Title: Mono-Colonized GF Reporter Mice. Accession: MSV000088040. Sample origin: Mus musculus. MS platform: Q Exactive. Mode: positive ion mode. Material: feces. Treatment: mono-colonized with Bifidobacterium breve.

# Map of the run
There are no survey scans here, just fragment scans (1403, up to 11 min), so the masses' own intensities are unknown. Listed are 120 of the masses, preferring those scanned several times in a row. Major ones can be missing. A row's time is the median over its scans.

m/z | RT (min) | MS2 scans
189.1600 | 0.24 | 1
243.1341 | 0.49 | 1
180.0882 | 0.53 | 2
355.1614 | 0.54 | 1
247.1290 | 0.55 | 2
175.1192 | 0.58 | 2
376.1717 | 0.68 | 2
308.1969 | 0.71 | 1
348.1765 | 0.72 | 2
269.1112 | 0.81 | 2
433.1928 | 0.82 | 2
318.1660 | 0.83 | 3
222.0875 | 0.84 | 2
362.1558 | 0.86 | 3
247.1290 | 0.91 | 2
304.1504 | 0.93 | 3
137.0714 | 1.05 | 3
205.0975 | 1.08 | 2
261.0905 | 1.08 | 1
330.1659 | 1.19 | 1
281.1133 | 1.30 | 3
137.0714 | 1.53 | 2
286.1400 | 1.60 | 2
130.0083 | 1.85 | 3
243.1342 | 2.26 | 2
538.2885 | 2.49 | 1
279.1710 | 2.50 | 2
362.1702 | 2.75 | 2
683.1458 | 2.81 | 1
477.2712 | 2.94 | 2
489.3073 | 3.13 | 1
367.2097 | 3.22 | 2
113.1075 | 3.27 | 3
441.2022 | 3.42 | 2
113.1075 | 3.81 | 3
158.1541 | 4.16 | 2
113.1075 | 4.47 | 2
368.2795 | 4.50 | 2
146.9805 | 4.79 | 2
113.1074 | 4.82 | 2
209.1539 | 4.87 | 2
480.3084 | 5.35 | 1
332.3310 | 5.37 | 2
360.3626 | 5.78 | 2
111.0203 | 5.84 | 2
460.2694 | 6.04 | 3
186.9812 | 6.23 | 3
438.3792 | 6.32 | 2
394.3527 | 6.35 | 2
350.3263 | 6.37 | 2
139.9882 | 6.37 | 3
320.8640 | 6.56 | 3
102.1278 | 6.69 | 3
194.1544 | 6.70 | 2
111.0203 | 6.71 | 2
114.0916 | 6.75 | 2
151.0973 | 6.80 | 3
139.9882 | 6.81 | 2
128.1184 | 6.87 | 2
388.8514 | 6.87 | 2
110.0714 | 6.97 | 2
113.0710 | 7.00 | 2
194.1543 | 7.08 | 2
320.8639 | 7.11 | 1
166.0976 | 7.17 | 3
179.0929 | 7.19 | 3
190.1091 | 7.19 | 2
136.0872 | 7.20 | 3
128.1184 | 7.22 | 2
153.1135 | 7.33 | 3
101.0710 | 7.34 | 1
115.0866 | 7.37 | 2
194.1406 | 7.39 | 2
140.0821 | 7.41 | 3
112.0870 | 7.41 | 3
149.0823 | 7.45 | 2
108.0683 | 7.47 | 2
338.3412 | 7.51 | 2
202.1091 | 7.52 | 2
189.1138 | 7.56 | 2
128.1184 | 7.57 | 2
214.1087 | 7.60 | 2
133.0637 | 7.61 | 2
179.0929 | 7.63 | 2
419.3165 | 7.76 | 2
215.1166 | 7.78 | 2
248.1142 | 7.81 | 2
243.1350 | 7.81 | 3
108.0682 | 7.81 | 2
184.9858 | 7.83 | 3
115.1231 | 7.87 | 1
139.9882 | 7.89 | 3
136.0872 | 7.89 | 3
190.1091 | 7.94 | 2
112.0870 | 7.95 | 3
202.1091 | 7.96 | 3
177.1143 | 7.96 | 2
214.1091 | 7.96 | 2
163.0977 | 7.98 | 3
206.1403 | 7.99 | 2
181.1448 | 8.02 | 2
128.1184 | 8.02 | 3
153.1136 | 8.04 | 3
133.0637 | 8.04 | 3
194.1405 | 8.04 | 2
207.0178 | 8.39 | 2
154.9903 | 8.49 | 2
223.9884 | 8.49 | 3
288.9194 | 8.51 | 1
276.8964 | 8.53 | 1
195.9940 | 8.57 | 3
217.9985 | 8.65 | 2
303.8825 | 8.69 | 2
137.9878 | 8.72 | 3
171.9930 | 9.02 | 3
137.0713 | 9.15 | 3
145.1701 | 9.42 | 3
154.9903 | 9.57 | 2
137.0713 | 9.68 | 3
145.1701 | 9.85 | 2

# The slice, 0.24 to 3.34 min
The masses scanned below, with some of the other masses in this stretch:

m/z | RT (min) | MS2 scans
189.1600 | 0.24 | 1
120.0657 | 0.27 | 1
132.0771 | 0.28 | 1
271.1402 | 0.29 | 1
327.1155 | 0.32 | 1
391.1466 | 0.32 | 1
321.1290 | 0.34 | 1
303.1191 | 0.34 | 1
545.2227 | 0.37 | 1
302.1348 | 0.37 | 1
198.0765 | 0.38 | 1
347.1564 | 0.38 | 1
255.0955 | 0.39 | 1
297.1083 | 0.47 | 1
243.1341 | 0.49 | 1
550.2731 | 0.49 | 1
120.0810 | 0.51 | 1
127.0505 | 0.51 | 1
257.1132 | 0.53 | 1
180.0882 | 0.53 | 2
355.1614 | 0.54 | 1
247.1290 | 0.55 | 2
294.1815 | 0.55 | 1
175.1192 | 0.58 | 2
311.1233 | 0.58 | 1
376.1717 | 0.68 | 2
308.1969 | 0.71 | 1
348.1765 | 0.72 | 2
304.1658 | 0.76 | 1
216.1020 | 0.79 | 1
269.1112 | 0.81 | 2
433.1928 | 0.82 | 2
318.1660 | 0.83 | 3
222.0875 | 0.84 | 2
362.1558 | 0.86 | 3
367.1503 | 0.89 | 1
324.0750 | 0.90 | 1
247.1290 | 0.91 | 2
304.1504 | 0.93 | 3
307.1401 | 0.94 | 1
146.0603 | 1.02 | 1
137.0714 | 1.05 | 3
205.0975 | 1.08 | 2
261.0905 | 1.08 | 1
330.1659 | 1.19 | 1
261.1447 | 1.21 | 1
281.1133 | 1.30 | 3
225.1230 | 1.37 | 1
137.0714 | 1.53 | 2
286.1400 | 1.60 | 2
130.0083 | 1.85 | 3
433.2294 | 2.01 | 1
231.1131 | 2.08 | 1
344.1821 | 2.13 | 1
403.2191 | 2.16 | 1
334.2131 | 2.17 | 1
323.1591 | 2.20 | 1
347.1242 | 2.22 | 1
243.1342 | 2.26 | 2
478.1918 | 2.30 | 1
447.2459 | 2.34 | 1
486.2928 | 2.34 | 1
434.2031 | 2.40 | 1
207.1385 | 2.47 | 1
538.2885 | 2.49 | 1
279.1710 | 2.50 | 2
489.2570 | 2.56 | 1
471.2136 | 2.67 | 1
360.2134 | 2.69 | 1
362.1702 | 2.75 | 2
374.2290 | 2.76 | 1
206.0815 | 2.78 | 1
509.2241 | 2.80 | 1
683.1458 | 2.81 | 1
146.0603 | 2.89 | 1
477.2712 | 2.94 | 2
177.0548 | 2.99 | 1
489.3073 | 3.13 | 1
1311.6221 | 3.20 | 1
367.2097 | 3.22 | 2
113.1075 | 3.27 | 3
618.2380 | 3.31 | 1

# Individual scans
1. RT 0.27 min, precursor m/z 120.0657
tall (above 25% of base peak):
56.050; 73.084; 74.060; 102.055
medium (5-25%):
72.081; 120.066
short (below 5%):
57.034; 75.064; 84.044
Ion formula C4H10NO3+; adduct and structure open. Estimated probability 1.00. Class: Carboxylic acids and derivatives.
Peaks:
- 56.050: C3H6N+ (CH2O2 + H2O lost)
- 74.060: C3H8NO+ (CH2O2 lost)
- 102.055: C4H8NO2+ (H2O lost)
- 120.066: C4H10NO3+ (precursor)

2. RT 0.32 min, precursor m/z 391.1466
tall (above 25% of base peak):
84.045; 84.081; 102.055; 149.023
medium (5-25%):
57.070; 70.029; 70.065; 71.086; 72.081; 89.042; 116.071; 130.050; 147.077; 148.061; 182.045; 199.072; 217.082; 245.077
Fragments with one fitting formula: 147.077 C5H11N2O3+, 130.050 C5H8NO3+, 116.071 C5H10NO2+, 102.055 C4H8NO2+, 84.081 C5H10N+, 84.045 C4H6NO+, 72.081 C4H10N+, 71.086 C5H11+, 70.065 C4H8N+, 70.029 C3H4NO+, 57.070 C4H9+. Possible markers: 84.081 (lysine or pipecolate immonium), 84.045 (glutamate or glutamine fragment), 70.065 (proline immonium). Candidate ion formulas, none certain: C14H23N4O9+ 0.45. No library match.

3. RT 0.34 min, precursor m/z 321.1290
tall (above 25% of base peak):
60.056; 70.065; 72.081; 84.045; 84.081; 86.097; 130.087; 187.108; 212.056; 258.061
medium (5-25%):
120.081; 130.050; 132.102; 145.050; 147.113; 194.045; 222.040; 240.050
Tentative composition C12H21N2O8+. Estimated probability 0.53.
Peaks:
- 70.065: C4H8N+
- 72.081: C4H10N+
- 84.045: C4H6NO+
- 84.081: C5H10N+
- 86.097: C5H12N+
- 120.081: C8H10N+
- 130.050: C5H8NO3+
- 130.087: C6H12NO2+
- 132.102: C6H14NO2+
- 145.050: C6H9O4+
- 147.113: C6H15N2O2+
- 187.108: C8H15N2O3+
- 194.045: C9H8NO4+
- 212.056: C9H10NO5+
- 222.040: C10H8NO5+
- 240.050: C10H10NO6+
- 258.061: C10H12NO7+

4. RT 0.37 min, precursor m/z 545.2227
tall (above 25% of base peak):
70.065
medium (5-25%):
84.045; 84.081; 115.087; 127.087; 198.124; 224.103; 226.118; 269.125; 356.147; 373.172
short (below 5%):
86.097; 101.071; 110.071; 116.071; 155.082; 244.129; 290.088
Fragments with one fitting formula: 127.087 C6H11N2O+, 115.087 C5H11N2O+, 84.081 C5H10N+, 84.045 C4H6NO+, 70.065 C4H8N+. Possible markers: 70.065 (proline immonium). No confident formula. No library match.

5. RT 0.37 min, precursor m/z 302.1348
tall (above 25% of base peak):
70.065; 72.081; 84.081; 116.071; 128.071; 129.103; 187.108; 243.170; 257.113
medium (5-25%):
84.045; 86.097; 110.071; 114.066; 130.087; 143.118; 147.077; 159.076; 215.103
C12H20N3O6+; most likely C12H19N3O6 as [M+H]+. No structure assigned. Estimated probability 0.99.
Structure candidates for C12H19N3O6 [M+H]+, most likely first:
- Asp-Ala-Pro, CC(NC(=O)C(N)CC(=O)O)C(=O)N1CCCC1C(=O)O: 49%
- Ala-Asp-Pro, CC(N)C(=O)NC(CC(=O)O)C(=O)N1CCCC1C(=O)O: 3%
- something else: 48%
Peaks:
- 70.065: C4H8N+
- 72.081: C4H10N+
- 84.045: C4H6NO+
- 84.081: C5H10N+
- 86.097: C5H12N+
- 110.071: C5H8N3+
- 114.066: C4H8N3O+
- 116.071: C5H10NO2+
- 128.071: C6H10NO2+
- 129.103: C6H13N2O+
- 130.087: C6H12NO2+
- 143.118: C7H15N2O+
- 147.077: C5H11N2O3+
- 159.076: C6H11N2O3+
- 187.108: C8H15N2O3+
- 215.103: C9H15N2O4+ (C3H5NO2 lost)
- 257.113: C11H17N2O5+ (CH3NO lost)

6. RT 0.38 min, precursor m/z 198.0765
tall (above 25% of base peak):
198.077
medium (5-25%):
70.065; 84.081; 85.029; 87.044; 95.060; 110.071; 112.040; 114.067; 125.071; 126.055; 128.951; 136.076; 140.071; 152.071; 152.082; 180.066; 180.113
Tentative composition C9H12NO4+. Estimated probability 0.80.
Peaks:
- 70.065: C4H8N+
- 84.081: C5H10N+
- 85.029: C4H5O2+
- 87.044: C4H7O2+
- 112.040: C5H6NO2+ (C4H6O2 lost)
- 126.055: C6H8NO2+ (C3H4O2 lost)
- 136.076: C8H10NO+ (CH2O3 lost)
- 140.071: C7H10NO2+ (C2H2O2 lost)
- 152.071: C8H10NO2+ (CH2O2 lost)
- 180.066: C9H10NO3+ (H2O lost)
- 198.077: C9H12NO4+ (precursor)

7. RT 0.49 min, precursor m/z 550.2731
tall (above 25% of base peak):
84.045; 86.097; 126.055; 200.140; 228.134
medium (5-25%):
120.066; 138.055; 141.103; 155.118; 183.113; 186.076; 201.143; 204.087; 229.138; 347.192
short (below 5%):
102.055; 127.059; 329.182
C22H40N5O11+; most likely C22H39N5O11 as [M+H]+. No structure assigned. Estimated probability 0.99.
Structure candidates for C22H39N5O11 [M+H]+, most likely first:
- CCC(C)C(NC(=O)C(N)CC(=O)NC1OC(CO)C(O)C(O)C1NC(C)=O)C(=O)NC(C(=O)O)C(C)O (in silico): 8%
- CCC(C)C(NC(=O)C(N)CC(N)=O)C(=O)NC(C(=O)O)C(C)OC1OC(CO)C(O)C(O)C1NC(C)=O (in silico): 3%
- something else: 89%
Peaks:
- 84.045: C4H6NO+
- 86.097: C5H12N+
- 102.055: C4H8NO2+
- 120.066: C4H10NO3+
- 126.055: C6H8NO2+
- 138.055: C7H8NO2+
- 141.103: C7H13N2O+
- 155.118: C8H15N2O+
- 183.113: C9H15N2O2+
- 186.076: C8H12NO4+
- 200.140: C9H18N3O2+
- 204.087: C8H14NO5+
- 228.134: C10H18N3O3+
- 347.192: C14H27N4O6+

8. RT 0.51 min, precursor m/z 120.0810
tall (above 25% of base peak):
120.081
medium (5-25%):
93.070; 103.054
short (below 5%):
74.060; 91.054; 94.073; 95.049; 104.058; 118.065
Ion formula C8H10N+; adduct and structure open. May be an in-source fragment. Estimated probability 1.00.
Peaks:
- 91.054: C7H7+ (CH3N lost)
- 93.070: C7H9+ (HCN lost)
- 103.054: C8H7+ (NH3 lost)
- 120.081: C8H10N+ (precursor)

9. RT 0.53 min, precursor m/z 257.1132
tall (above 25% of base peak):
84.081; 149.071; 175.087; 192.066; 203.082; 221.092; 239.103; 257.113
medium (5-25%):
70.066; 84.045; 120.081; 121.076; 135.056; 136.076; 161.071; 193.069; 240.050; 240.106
C11H17N2O5+; most likely C11H16N2O5 as [M+H]+. No structure assigned. Estimated probability 0.90.
Peaks:
- 70.066: C4H8N+
- 84.045: C4H6NO+
- 84.081: C5H10N+
- 120.081: C8H10N+
- 121.076: C7H9N2+
- 135.056: C7H7N2O+
- 136.076: C8H10NO+
- 149.071: C8H9N2O+
- 161.071: C9H9N2O+
- 175.087: C10H11N2O+
- 192.066: C10H10NO3+
- 203.082: C11H11N2O2+ (3 H2O lost)
- 221.092: C11H13N2O3+ (2 H2O lost)
- 239.103: C11H15N2O4+ (H2O lost)
- 257.113: C11H17N2O5+ (precursor)

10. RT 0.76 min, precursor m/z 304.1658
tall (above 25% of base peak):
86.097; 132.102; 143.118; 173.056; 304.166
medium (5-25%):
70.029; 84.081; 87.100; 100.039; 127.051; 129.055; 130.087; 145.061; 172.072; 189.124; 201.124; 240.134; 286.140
C16H22N3O3+; most likely C16H21N3O3 as [M+H]+. No structure assigned. This scan alone may not settle the call. Estimated probability 0.72.
Peaks:
- 70.029: C3H4NO+
- 84.081: C5H10N+
- 86.097: C5H12N+
- 100.039: C4H6NO2+
- 127.051: C5H7N2O2+
- 130.087: C6H12NO2+
- 132.102: C6H14NO2+
- 143.118: C7H15N2O+
- 145.061: C5H9N2O3+
- 172.072: C6H10N3O3+
- 189.124: C8H17N2O3+
- 201.124: C9H17N2O3+
- 240.134: C11H18N3O3+ (C5H4 lost)
- 304.166: C16H22N3O3+ (precursor)

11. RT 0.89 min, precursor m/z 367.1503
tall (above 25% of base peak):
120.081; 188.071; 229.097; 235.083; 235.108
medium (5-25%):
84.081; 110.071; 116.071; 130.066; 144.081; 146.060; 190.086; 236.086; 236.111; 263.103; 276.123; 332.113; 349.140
C17H23N2O7+; most likely C17H22N2O7 as [M+H]+. No structure assigned. Estimated probability 0.96.
Peaks:
- 84.081: C5H10N+
- 116.071: C5H10NO2+
- 120.081: C8H10N+
- 130.066: C9H8N+
- 144.081: C10H10N+
- 146.060: C9H8NO+
- 188.071: C11H10NO2+
- 190.086: C11H12NO2+
- 229.097: C13H13N2O2+
- 235.083: C9H15O7+
- 235.108: C12H15N2O3+
- 263.103: C13H15N2O4+
- 276.123: C15H18NO4+ (C2H5NO3 lost)
- 332.113: C17H18NO6+ (H2O + NH3 lost)
- 349.140: C17H21N2O6+ (H2O lost)

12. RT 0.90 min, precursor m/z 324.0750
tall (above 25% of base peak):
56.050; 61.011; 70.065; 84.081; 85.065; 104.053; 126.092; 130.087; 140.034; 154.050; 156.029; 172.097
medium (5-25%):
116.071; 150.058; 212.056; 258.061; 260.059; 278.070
Ion formula C11H18NO8S+; adduct and structure open. Estimated probability 1.00.
Peaks:
- 56.050: C3H6N+
- 61.011: C2H5S+
- 70.065: C4H8N+
- 84.081: C5H10N+
- 85.065: C5H9O+
- 104.053: C4H10NS+
- 116.071: C5H10NO2+
- 126.092: C7H12NO+
- 130.087: C6H12NO2+
- 140.034: C6H6NO3+
- 150.058: C5H12NO2S+
- 154.050: C7H8NO3+
- 156.029: C6H6NO4+
- 172.097: C8H14NO3+
- 212.056: C9H10NO5+
- 258.061: C10H12NO7+
- 260.059: C10H14NO5S+ (CH2O2 + H2O lost)
- 278.070: C10H16NO6S+ (CH2O2 lost)

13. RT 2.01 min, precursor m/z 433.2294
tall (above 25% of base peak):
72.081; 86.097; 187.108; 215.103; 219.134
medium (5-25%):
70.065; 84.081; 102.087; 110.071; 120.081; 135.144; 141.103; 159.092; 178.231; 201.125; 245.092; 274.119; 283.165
C18H33N4O8+; most likely C18H32N4O8 as [M+H]+. No structure assigned. Estimated probability 0.98. Class: Polypeptides.
Structure candidates for C18H32N4O8 [M+H]+, most likely first:
- CCC(C)C(NC(=O)C(NC(=O)C(N)CC(=O)O)C(C)C)C(=O)NC(CO)C(=O)O (in silico): 6%
- CC(C)CC(NC(=O)C(NC(=O)C(N)CC(=O)O)C(C)C)C(=O)NC(CO)C(=O)O (in silico): 4%
- something else: 90%
Peaks:
- 70.065: C4H8N+
- 72.081: C4H10N+
- 84.081: C5H10N+
- 86.097: C5H12N+
- 110.071: C5H8N3+
- 120.081: C8H10N+
- 141.103: C7H13N2O+
- 159.092: C10H11N2+
- 187.108: C8H15N2O3+
- 201.125: C9H17N2O3+
- 215.103: C9H15N2O4+
- 219.134: C9H19N2O4+
- 283.165: C14H23N2O4+

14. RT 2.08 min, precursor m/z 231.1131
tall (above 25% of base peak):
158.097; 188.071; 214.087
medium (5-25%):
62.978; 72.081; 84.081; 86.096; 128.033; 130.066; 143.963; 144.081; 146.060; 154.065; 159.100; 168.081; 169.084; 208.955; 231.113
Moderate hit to Tetrahydroharman-3-carboxylic acid, c1ccc2c3c([nH]c2c1)C(C)NC(C(=O)O)C3; C13H14N2O2 as [M+H]+. The formula is firmer than the structure.
Peaks:
- 130.066: C9H8N+
- 144.081: C10H10N+ (C3H5NO2 lost)
- 146.060: C9H8NO+ (C4H7NO lost)
- 154.065: C11H8N+ (C2H7NO2 lost)
- 158.097: C11H12N+ (C2H3NO2 lost)
- 168.081: C12H10N+ (CH5NO2 lost)
- 188.071: C11H10NO2+ (C2H5N lost)
- 214.087: C13H12NO2+ (NH3 lost)
- 231.113: C13H15N2O2+ (precursor)

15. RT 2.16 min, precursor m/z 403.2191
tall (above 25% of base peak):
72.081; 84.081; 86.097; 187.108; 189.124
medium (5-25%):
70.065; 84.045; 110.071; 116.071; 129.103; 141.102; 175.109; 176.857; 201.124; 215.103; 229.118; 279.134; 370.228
C17H31N4O7+; most likely C17H30N4O7 as [M+H]+. No structure assigned. Estimated probability 0.98. Class: Polypeptides.
Peaks:
- 70.065: C4H8N+
- 72.081: C4H10N+
- 84.045: C4H6NO+
- 84.081: C5H10N+
- 86.097: C5H12N+
- 110.071: C5H8N3+
- 116.071: C5H10NO2+
- 129.103: C6H13N2O+
- 141.102: C7H13N2O+
- 175.109: C7H15N2O3+
- 187.108: C8H15N2O3+
- 189.124: C8H17N2O3+
- 201.124: C9H17N2O3+
- 215.103: C9H15N2O4+
- 229.118: C10H17N2O4+
- 279.134: C14H19N2O4+

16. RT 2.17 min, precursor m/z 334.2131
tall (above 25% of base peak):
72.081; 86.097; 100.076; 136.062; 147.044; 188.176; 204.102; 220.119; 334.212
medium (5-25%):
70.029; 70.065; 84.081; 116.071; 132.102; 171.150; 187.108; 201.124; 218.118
C18H28N3O3+; most likely C18H27N3O3 as [M+H]+. No structure assigned. Estimated probability 0.94.
Structure candidates for C18H27N3O3 [M+H]+, most likely first:
- CC(=O)NCCCNCCCCNC(=O)C=Cc1ccc(O)cc1 (in silico): 20%
- something else: 80%
Peaks:
- 70.029: C3H4NO+
- 70.065: C4H8N+
- 72.081: C4H10N+
- 84.081: C5H10N+
- 86.097: C5H12N+
- 100.076: C5H10NO+
- 116.071: C5H10NO2+
- 132.102: C6H14NO2+
- 147.044: C9H7O2+
- 171.150: C9H19N2O+
- 187.108: C8H15N2O3+
- 188.176: C9H22N3O+
- 201.124: C9H17N2O3+
- 204.102: C12H14NO2+
- 218.118: C13H16NO2+
- 334.212: C18H28N3O3+ (precursor)

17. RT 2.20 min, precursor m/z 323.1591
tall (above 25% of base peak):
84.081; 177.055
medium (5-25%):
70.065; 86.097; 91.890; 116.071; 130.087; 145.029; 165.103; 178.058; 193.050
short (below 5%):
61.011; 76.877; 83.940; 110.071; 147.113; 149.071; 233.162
Fragments with one fitting formula: 165.103 C9H13N2O+, 130.087 C6H12NO2+, 116.071 C5H10NO2+, 86.097 C5H12N+, 84.081 C5H10N+, 70.065 C4H8N+. Possible markers: 84.081 (lysine or pipecolate immonium). Candidate ion formulas, none certain: C16H23N2O5+ 0.14. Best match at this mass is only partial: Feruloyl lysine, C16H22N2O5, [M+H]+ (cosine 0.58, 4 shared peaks).

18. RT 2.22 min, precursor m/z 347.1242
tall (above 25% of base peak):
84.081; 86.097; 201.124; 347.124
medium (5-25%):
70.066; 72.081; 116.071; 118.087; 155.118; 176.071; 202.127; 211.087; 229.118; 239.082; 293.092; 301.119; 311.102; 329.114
Formula only (level 4): C17H18N2O6, [M+H]+.
Peaks:
- 70.066: C4H8N+
- 72.081: C4H10N+
- 84.081: C5H10N+
- 86.097: C5H12N+
- 116.071: C5H10NO2+
- 118.087: C5H12NO2+
- 176.071: C10H10NO2+
- 211.087: C13H11N2O+
- 239.082: C14H11N2O2+
- 293.092: C17H13N2O3+ (3 H2O lost)
- 301.119: C16H17N2O4+ (CH2O2 lost)
- 311.102: C17H15N2O4+ (2 H2O lost)
- 329.114: C17H17N2O5+ (H2O lost)
- 347.124: C17H19N2O6+ (precursor)

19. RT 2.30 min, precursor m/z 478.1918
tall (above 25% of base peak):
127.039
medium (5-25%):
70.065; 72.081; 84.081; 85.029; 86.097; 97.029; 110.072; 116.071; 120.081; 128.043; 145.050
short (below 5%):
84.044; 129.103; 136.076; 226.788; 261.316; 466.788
C20H32NO12+; most likely C20H28O12 as [M+NH4]+. No structure assigned. Estimated probability 0.97.
Peaks:
- 85.029: C4H5O2+
- 97.029: C5H5O2+
- 127.039: C6H7O3+
- 145.050: C6H9O4+

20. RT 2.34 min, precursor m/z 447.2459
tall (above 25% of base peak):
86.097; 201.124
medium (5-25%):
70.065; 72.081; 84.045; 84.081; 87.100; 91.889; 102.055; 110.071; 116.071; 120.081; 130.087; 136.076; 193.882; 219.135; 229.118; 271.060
C19H35N4O8+; most likely C19H34N4O8 as [M+H]+. No structure assigned. Estimated probability 0.91. Class: Polypeptides.
Structure candidates for C19H34N4O8 [M+H]+, most likely first:
- CCC(C)C(NC(=O)C(CCC(=O)O)NC(=O)C(N)C(C)C)C(=O)NC(CO)C(=O)O (in silico): 16%
- something else: 84%
Peaks:
- 70.065: C4H8N+
- 72.081: C4H10N+
- 84.045: C4H6NO+
- 84.081: C5H10N+
- 86.097: C5H12N+
- 102.055: C4H8NO2+
- 110.071: C5H8N3+
- 116.071: C5H10NO2+
- 120.081: C8H10N+
- 130.087: C6H12NO2+
- 136.076: C8H10NO+
- 201.124: C9H17N2O3+
- 219.135: C9H19N2O4+
- 229.118: C10H17N2O4+

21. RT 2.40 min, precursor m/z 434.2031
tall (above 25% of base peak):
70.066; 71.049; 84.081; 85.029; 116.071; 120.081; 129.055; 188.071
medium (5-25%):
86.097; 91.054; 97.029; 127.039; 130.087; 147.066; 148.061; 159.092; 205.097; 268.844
Ion formula C19H32NO10+; adduct and structure open. Estimated probability 1.00. Class: Organooxygen compounds.
Peaks:
- 71.049: C4H7O+
- 85.029: C4H5O2+
- 91.054: C7H7+
- 97.029: C5H5O2+
- 127.039: C6H7O3+
- 129.055: C6H9O3+
- 147.066: C6H11O4+
- 188.071: C11H10NO2+

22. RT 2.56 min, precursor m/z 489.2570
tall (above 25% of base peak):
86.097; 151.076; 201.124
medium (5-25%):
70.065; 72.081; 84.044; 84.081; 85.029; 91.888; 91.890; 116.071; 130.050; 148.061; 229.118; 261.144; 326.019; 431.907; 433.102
Fragments with one fitting formula: 130.050 C5H8NO3+, 116.071 C5H10NO2+, 86.097 C5H12N+, 85.029 C4H5O2+, 84.081 C5H10N+, 84.044 C4H6NO+, 72.081 C4H10N+, 70.065 C4H8N+. Possible markers: 86.097 (leucine or isoleucine immonium), 84.081 (lysine or pipecolate immonium), 70.065 (proline immonium). No confident formula. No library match.

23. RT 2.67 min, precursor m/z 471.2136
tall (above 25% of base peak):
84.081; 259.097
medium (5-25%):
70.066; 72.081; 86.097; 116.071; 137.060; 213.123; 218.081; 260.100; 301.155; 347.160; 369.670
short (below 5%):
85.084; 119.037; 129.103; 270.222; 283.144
Fragments with one fitting formula: 116.071 C5H10NO2+, 86.097 C5H12N+, 84.081 C5H10N+, 72.081 C4H10N+, 70.066 C4H8N+. Possible markers: 84.081 (lysine or pipecolate immonium). Candidate ion formulas, none certain: C25H31N2O7+ 0.27. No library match.

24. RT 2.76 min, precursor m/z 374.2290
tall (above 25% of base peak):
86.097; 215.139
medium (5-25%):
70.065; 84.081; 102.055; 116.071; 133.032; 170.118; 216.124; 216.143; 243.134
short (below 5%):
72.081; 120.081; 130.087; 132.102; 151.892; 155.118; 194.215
C17H32N3O6+; most likely C17H31N3O6 as [M+H]+. No structure assigned. Estimated probability 0.91.
Peaks:
- 70.065: C4H8N+
- 84.081: C5H10N+
- 86.097: C5H12N+
- 102.055: C4H8NO2+
- 116.071: C5H10NO2+
- 130.087: C6H12NO2+
- 155.118: C8H15N2O+
- 170.118: C9H16NO2+
- 215.139: C10H19N2O3+
- 216.124: C10H18NO4+
- 243.134: C11H19N2O4+

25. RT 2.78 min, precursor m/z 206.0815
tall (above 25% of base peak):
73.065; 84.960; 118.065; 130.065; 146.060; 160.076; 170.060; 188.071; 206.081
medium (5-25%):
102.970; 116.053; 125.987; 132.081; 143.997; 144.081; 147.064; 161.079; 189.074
[M+H]+ of Indolelactic acid (C11H11NO3); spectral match. O=C(O)C(O)Cc1c[nH]c2ccccc12.
Peaks:
- 118.065: C8H8N+ from *c1c[nH]c2ccccc12
- 130.065: C9H8N+ indolylmethyl (quinolinium)
- 132.081: C9H10N+ from *Cc1c[nH]c2ccccc12
- 144.081: C10H10N+ (CH2O3 lost)
- 146.060: C9H8NO+ (C2H4O2 lost)
- 160.076: C10H10NO+ (CH2O2 lost)
- 170.060: C11H8NO+ (2 H2O lost)
- 188.071: C11H10NO2+ (H2O lost)
- 206.081: C11H12NO3+ (precursor)

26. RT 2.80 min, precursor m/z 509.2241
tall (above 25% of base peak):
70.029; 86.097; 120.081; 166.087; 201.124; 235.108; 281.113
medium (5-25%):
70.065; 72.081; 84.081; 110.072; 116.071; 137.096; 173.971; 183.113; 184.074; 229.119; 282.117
C23H33N4O9+; most likely C23H32N4O9 as [M+H]+. No structure assigned. Estimated probability 0.95. Class: Polypeptides.
Peaks:
- 70.029: C3H4NO+
- 70.065: C4H8N+
- 72.081: C4H10N+
- 84.081: C5H10N+
- 86.097: C5H12N+
- 110.072: C5H8N3+
- 116.071: C5H10NO2+
- 120.081: C8H10N+
- 137.096: C9H13O+
- 166.087: C9H12NO2+
- 183.113: C9H15N2O2+
- 201.124: C9H17N2O3+
- 229.119: C10H17N2O4+
- 235.108: C12H15N2O3+
- 281.113: C13H17N2O5+

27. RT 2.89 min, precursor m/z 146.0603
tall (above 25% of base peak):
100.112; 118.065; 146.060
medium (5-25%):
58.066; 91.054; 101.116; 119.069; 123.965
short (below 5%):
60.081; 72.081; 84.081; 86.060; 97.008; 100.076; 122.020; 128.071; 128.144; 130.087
Ion formula C9H8NO+; adduct and structure open. Estimated probability 1.00.
Peaks:
- 91.054: C7H7+ (C2HNO lost)
- 118.065: C8H8N+ (CO lost)
- 146.060: C9H8NO+ (precursor)

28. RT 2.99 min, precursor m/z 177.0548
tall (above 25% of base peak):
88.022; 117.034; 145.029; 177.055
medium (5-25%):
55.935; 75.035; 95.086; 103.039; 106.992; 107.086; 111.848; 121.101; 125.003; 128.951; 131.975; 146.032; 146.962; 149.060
C10H9O3+; most likely C10H8O3 as [M+H]+. No structure assigned. Estimated probability 0.88.
Peaks:
- 117.034: C8H5O+ (C2H4O2 lost)
- 145.029: C9H5O2+ (CH4O lost)
- 149.060: C9H9O2+ (CO lost)
- 177.055: C10H9O3+ (precursor)

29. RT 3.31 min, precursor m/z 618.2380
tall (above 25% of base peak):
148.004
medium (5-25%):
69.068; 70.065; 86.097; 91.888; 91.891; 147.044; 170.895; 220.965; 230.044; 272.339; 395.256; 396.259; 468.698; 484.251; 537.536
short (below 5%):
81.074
C26H45NNaO10S2+; most likely C26H45NO10S2 as [M+Na]+. No structure assigned. Estimated probability 0.92. Class: Steroids and steroid derivatives.
Structure candidates for C26H45NO10S2 [M+Na]+, most likely first:
- 3-Sulfocholyltaurine, CC(CCC(=O)NCCS(=O)(=O)O)C1CCC2C3C(O)CC4CC(OS(=O)(=O)O)CCC4(C)C3CC(O)C12C: 9%
- CC(CCC(=O)NCCS(=O)(=O)O)C1CCC2C3C(OS(=O)(=O)O)C(O)C4CC(O)CCC4(C)C3CCC12C: 5%
- CC(CCC(=O)NCCS(=O)(=O)O)C1CCC2C3C(OS(=O)(=O)O)CC4CC(O)CCC4(C)C3CC(O)C12C: 3%
- something else: 83%
Peaks:
- 70.065: C4H8N+
- 86.097: C5H12N+
- 147.044: C9H7O2+
- 148.004: C2H7NNaO3S+
- 230.044: C12H8NO4+

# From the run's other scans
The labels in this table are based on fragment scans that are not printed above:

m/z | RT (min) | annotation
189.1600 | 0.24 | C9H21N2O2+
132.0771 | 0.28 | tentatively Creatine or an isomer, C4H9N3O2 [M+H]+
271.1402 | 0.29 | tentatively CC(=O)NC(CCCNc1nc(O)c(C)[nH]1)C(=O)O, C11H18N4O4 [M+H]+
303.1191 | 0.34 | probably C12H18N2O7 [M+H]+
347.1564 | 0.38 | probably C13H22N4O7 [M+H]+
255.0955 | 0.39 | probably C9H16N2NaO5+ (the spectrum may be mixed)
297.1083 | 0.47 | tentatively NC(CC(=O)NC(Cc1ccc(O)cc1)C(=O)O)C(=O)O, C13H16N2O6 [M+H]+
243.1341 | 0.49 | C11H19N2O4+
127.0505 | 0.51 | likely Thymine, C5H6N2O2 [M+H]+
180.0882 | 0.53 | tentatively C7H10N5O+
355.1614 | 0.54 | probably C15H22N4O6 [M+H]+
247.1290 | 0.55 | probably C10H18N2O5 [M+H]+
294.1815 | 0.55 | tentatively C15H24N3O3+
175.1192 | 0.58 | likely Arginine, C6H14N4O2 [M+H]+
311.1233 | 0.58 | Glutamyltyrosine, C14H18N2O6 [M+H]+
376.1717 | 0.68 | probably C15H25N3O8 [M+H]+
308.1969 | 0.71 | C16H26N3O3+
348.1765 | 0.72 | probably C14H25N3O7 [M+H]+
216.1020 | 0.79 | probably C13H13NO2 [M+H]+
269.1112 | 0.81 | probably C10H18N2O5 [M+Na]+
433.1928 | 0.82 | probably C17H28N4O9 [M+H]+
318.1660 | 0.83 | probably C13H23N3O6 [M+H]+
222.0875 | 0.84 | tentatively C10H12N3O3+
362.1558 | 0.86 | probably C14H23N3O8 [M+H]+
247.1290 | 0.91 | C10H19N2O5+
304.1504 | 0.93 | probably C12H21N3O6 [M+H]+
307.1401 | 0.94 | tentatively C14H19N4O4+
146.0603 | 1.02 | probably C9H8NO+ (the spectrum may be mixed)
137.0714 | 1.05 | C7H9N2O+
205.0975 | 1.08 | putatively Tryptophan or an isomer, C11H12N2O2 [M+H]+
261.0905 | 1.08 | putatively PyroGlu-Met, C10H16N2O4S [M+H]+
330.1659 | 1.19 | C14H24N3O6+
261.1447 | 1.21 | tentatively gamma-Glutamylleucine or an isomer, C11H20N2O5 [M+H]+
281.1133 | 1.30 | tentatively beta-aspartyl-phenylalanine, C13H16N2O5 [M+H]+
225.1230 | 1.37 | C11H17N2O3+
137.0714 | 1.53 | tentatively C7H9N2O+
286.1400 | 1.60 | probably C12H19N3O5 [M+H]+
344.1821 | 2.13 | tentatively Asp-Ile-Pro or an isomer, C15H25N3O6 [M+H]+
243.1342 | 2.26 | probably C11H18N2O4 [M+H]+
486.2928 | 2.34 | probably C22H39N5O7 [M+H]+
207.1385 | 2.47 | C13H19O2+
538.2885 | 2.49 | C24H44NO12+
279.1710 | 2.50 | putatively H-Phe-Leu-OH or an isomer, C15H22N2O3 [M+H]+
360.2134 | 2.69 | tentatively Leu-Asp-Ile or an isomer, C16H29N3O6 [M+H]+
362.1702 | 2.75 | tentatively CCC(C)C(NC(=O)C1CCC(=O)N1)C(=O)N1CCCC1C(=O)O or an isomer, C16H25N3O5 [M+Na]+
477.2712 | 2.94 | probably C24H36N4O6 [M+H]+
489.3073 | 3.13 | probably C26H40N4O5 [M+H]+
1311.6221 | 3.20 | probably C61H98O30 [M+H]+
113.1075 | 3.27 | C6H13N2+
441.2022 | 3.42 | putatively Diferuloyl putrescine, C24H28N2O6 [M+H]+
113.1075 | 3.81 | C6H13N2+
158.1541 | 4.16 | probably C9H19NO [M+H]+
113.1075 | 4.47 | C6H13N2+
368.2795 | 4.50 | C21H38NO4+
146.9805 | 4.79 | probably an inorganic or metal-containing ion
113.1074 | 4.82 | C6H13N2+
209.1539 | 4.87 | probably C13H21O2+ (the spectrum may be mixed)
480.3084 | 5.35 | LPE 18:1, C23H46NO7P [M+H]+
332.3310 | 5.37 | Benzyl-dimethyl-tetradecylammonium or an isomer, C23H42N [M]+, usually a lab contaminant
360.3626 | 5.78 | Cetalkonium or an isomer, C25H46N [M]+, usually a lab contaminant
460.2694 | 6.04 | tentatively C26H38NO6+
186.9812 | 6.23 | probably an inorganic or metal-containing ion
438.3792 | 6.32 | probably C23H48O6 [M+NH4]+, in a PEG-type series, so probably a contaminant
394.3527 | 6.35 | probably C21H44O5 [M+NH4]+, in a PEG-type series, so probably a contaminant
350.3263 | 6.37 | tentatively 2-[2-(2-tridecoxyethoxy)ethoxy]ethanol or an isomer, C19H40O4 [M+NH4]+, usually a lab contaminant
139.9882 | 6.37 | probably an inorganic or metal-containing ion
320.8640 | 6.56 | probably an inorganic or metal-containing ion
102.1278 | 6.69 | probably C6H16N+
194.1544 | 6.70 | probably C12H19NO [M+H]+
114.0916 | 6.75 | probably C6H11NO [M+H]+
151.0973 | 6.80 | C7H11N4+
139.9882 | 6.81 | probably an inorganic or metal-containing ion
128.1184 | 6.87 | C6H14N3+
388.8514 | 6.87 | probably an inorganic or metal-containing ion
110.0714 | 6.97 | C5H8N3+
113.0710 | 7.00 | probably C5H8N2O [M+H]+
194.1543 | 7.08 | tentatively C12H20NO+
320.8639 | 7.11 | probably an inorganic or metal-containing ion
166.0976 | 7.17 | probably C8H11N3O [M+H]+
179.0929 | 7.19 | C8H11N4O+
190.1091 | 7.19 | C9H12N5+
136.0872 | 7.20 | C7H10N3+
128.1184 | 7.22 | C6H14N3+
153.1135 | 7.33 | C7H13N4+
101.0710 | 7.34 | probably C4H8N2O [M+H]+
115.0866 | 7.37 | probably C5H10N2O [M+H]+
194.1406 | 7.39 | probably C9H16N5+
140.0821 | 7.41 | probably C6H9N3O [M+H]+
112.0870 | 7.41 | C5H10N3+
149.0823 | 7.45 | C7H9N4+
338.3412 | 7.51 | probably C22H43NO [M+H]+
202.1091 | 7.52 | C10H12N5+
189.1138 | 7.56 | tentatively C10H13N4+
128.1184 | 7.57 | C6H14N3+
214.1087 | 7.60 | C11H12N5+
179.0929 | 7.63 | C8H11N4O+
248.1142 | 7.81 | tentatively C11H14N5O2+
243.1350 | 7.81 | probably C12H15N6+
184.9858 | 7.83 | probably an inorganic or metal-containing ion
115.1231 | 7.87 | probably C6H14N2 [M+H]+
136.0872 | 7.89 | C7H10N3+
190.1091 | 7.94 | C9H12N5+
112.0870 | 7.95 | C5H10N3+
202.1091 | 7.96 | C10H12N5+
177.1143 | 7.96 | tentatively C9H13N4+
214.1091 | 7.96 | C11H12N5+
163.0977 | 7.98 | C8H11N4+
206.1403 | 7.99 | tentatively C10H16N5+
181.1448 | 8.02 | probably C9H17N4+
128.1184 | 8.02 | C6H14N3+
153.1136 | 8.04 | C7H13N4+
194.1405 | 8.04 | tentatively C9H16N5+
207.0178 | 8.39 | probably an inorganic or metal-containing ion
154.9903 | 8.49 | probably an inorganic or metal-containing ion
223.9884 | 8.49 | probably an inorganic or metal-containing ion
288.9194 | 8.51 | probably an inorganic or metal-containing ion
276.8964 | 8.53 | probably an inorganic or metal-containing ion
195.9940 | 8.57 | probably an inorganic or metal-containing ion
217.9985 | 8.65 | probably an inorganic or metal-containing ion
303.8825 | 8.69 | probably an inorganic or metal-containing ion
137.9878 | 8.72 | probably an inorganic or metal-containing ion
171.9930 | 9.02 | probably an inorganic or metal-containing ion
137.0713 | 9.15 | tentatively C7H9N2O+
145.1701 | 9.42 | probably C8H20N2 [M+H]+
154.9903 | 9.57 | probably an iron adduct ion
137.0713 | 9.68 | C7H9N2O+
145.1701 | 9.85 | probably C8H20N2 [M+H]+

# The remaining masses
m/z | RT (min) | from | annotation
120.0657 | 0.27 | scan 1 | C4H10NO3+
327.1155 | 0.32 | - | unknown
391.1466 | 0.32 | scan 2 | unknown
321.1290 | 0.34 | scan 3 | tentatively C12H21N2O8+
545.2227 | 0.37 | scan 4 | unknown
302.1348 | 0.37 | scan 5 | probably C12H19N3O6 [M+H]+
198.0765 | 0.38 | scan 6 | tentatively C9H12NO4+
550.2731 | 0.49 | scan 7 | probably C22H39N5O11 [M+H]+
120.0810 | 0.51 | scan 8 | C8H10N+
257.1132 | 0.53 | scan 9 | probably C11H16N2O5 [M+H]+
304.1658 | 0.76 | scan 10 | probably C16H21N3O3 [M+H]+
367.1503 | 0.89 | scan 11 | probably C17H22N2O7 [M+H]+
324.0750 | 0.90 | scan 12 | C11H18NO8S+
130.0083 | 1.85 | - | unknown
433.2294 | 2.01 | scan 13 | probably C18H32N4O8 [M+H]+
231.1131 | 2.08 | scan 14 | tentatively Tetrahydroharman-3-carboxylic acid or an isomer, C13H14N2O2 [M+H]+
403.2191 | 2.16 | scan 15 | probably C17H30N4O7 [M+H]+
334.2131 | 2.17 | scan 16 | probably C18H27N3O3 [M+H]+
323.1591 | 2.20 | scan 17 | unknown
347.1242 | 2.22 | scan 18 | probably C17H18N2O6 [M+H]+
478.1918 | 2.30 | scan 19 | probably C20H28O12 [M+NH4]+
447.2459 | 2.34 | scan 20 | probably C19H34N4O8 [M+H]+
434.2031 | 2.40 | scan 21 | C19H32NO10+
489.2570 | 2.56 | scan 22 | unknown
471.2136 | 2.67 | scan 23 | unknown
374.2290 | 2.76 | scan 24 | probably C17H31N3O6 [M+H]+
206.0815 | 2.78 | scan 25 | putatively Indolelactic acid, C11H11NO3 [M+H]+
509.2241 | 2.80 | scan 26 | probably C23H32N4O9 [M+H]+
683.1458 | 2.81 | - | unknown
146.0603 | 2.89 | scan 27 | C9H8NO+
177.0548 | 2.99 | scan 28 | probably C10H8O3 [M+H]+
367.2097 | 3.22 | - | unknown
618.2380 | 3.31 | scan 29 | probably C26H45NO10S2 [M+Na]+
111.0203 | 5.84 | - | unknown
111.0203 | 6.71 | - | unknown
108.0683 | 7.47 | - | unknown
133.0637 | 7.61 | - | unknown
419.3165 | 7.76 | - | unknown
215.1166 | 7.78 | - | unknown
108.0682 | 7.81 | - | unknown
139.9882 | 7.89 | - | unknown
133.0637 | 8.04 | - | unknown